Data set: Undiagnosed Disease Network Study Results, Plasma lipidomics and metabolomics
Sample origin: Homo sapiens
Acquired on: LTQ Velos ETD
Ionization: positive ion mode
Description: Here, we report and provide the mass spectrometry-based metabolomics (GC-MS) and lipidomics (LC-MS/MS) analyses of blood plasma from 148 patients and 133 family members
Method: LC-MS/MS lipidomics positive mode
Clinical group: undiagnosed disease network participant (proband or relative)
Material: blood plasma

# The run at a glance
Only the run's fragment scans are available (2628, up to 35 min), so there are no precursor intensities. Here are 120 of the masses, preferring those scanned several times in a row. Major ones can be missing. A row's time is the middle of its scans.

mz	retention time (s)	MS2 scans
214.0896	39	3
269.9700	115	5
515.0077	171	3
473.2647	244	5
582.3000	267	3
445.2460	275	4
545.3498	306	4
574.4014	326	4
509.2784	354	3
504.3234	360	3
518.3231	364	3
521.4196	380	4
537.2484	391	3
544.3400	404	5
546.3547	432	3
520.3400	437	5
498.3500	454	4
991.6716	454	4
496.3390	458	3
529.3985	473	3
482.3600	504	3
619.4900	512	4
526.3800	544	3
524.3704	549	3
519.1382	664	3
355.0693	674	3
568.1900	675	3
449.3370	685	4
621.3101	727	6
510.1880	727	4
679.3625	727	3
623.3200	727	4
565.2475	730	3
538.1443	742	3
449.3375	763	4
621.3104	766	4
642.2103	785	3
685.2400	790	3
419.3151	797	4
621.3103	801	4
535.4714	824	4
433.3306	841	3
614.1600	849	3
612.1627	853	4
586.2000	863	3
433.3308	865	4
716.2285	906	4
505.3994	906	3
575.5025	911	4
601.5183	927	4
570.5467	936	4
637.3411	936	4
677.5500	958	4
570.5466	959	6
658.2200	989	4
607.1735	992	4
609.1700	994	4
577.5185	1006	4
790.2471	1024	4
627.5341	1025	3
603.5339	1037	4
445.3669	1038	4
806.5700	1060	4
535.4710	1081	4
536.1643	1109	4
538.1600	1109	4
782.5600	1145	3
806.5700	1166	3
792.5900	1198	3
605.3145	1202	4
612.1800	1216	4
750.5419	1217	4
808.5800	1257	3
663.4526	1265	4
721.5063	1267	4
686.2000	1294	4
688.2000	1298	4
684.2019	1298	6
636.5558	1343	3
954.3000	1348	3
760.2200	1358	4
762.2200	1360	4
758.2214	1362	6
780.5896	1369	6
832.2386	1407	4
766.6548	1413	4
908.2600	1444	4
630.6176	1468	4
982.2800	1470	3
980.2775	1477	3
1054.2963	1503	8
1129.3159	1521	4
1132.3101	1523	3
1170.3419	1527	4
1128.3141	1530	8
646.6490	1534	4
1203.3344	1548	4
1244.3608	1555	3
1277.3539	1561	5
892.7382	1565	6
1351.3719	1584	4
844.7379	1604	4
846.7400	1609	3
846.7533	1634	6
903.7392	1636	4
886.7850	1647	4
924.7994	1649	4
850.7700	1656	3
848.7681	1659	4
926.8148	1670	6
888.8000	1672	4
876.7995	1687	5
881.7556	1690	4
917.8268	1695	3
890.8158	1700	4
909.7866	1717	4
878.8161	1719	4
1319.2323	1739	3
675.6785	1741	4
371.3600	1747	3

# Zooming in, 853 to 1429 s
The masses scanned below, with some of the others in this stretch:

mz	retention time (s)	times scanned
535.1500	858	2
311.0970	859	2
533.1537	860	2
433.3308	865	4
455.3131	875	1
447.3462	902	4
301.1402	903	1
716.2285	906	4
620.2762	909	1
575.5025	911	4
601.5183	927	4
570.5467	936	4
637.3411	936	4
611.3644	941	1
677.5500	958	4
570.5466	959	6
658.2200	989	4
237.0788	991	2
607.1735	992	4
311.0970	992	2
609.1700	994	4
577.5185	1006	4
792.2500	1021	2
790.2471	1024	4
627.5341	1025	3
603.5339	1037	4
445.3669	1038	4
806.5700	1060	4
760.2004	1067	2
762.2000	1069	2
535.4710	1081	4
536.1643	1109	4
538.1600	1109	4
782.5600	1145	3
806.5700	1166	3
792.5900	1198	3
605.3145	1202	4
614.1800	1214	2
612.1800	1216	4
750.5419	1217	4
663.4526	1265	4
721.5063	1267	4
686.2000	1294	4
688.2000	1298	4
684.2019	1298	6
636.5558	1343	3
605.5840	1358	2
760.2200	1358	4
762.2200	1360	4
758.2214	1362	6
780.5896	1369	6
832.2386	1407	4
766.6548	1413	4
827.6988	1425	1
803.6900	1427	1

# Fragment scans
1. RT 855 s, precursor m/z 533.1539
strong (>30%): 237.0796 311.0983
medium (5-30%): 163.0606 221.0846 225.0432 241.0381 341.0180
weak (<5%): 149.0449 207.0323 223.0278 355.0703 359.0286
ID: Candidate ion formulas, none certain: C20H29N4O11S+, score 0.31. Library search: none.

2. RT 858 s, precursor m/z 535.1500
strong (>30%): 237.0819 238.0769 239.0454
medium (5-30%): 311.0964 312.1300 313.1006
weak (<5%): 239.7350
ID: Candidate ion formulas, none certain: C28H24FN2O8+, score 0.09. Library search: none.

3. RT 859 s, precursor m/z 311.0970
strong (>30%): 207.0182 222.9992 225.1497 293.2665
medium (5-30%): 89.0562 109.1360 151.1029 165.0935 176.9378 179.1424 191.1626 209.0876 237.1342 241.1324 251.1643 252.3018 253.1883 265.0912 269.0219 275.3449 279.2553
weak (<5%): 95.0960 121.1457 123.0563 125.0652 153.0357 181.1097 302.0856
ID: Reads as siloxane background ion. A better scan would help confirm this. Confidence 0.93.

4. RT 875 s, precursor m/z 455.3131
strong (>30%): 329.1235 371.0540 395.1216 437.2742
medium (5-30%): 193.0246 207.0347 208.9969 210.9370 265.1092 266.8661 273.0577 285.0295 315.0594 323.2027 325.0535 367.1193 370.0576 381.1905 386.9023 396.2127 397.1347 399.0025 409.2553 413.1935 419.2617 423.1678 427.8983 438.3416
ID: Tentative composition C27H44NaO4+. Another ion of the same compound would help confirm this.

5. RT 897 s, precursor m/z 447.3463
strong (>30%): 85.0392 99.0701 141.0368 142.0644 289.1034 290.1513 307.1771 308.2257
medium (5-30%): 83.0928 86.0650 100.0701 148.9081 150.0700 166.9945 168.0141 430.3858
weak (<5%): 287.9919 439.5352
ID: Tentative composition C28H47O4+. A better scan would help confirm this. Much of the strong signal is not assigned to this ion.

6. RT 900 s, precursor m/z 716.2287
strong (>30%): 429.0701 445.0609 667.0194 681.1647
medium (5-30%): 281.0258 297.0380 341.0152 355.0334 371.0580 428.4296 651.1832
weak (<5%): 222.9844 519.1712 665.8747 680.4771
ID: Reads as siloxane background ion. A better scan would help confirm this. Confidence 0.93.

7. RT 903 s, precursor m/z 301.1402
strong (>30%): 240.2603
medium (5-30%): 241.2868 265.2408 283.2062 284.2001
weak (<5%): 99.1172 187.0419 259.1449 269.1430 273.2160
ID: Ion formula C16H22NaO4+; adduct and structure open. Another ion of the same compound would help confirm this. Much of the strong signal is not assigned to this ion.

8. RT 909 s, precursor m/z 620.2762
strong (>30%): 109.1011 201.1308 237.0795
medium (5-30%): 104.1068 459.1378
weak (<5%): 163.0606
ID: By mass alone: 109.1011 C8H13+, 104.1068 C5H14NO+. No confident formula. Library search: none.

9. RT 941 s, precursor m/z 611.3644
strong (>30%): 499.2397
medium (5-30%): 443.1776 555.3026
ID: Tentative composition C40H52O3P+. Confidence 0.66. Class: Benzene and substituted derivatives.
Structure candidates for C40H51O3P [M+H]+, most likely first:
  0.10 CC(C)(C)c1ccc(OP(Oc2ccc(-c3ccccc3)cc2)Oc2ccc(C(C)(C)C)cc2C(C)(C)C)c(C(C)(C)C)c1 (in silico)
  0.90 none of these
Peak formulas, by exact mass:
  443.1776 C28H28O3P+
  499.2397 C32H36O3P+
  555.3026 C36H44O3P+ (C4H8 lost)

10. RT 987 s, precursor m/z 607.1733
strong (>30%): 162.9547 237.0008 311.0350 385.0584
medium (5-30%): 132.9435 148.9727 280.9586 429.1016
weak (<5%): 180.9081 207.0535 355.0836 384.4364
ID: Candidate ion formulas, none certain: C21H36ClN2O16+, score 0.11. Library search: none.

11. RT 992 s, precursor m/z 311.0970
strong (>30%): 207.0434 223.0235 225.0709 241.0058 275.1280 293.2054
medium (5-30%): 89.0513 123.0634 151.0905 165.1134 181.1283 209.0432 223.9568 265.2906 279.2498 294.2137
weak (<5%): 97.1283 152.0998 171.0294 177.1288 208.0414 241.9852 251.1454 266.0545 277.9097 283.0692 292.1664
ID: Reads as siloxane background ion. A better scan would help confirm this. Confidence 0.93.

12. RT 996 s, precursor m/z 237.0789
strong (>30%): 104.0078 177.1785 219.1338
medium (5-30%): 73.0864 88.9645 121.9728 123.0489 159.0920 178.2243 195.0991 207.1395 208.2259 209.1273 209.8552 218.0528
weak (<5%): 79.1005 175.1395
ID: Tentative composition C12H14ClN2O+. A better scan would help confirm this. Much of the strong signal is not assigned to this ion.

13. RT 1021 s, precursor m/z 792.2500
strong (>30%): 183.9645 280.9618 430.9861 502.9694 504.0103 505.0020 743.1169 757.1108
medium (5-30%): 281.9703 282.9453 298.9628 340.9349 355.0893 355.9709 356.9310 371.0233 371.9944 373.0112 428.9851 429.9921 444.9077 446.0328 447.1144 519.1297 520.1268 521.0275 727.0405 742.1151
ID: Reads as siloxane background ion. A better scan would help confirm this. Confidence 0.93.

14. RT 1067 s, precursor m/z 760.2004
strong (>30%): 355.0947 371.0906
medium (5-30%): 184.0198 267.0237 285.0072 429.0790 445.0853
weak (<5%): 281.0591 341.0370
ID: Reads as siloxane background ion. A better scan would help confirm this. Confidence 0.93.

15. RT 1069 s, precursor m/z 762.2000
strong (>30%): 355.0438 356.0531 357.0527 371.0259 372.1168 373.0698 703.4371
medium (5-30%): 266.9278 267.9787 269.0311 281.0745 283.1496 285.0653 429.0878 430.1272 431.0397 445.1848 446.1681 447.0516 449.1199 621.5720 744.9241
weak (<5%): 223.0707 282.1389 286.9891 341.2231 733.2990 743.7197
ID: Reads as siloxane background ion. A better scan would help confirm this. Confidence 0.93.

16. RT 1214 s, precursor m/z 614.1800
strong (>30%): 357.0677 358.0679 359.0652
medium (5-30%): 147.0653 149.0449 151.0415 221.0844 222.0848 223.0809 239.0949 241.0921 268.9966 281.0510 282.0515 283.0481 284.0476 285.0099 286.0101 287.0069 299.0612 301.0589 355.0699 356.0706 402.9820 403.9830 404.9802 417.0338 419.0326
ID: By mass alone: 149.0449 C5H9O5+, 147.0653 C6H11O4+. No confident formula. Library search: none.

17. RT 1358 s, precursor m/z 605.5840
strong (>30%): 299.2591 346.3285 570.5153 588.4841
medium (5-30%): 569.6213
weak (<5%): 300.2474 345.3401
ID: Reads as inorganic or metal-containing ion. A better scan would help confirm this. Confidence 0.78.

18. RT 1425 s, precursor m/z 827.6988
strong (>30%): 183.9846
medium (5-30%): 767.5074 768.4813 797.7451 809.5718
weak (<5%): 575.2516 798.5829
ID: Tentative composition C48H96N2O6P+. A better scan would help confirm this. Much of the strong signal is not assigned to this ion.

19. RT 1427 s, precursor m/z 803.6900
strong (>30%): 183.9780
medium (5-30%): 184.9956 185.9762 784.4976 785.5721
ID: Tentative composition C46H94N2O6P+. What was isolated is the M+2 isotope of that ion.

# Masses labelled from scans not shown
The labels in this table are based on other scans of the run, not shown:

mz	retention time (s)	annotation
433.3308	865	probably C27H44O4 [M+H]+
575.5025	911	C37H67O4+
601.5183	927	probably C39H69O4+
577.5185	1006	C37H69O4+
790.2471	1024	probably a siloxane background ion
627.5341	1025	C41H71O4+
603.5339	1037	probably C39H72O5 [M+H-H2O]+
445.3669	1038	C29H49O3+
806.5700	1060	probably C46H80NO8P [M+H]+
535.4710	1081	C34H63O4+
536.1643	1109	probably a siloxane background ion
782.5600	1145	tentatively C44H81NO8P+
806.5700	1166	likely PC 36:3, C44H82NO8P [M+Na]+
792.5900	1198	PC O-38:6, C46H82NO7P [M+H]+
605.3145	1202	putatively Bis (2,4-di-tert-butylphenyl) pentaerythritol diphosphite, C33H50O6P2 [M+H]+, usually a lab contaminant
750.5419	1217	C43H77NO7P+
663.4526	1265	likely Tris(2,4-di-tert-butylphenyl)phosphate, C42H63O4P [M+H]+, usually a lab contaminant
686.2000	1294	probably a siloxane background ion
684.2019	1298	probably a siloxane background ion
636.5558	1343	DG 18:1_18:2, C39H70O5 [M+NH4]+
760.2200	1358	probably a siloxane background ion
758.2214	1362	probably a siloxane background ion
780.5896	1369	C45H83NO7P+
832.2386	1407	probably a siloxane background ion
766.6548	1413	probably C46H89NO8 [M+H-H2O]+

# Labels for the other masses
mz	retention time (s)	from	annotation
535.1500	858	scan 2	unknown
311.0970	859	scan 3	probably a siloxane background ion
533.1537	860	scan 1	unknown
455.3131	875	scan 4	tentatively C27H44NaO4+
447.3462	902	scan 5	tentatively C28H47O4+ (the spectrum may be mixed)
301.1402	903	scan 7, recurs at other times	probably C16H22NaO4+ (the spectrum may be mixed) (perhaps background, or a peak's tail)
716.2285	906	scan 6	probably a siloxane background ion
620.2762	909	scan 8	unknown
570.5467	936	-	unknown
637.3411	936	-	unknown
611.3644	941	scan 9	tentatively C40H52O3P+
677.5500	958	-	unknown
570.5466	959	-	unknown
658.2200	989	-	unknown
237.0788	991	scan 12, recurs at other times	tentatively C12H14ClN2O+ (the spectrum may be mixed) (perhaps background, or a peak's tail)
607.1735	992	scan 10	unknown
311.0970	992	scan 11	probably a siloxane background ion
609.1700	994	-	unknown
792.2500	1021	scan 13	probably a siloxane background ion
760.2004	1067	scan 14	probably a siloxane background ion
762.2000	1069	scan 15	probably a siloxane background ion
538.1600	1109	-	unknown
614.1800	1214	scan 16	unknown
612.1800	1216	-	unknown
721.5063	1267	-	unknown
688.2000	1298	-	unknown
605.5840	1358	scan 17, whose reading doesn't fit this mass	unknown
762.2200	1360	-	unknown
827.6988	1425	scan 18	tentatively C48H96N2O6P+ (the spectrum may be mixed)
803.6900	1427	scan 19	perhaps an isotope peak of C46H94N2O6P+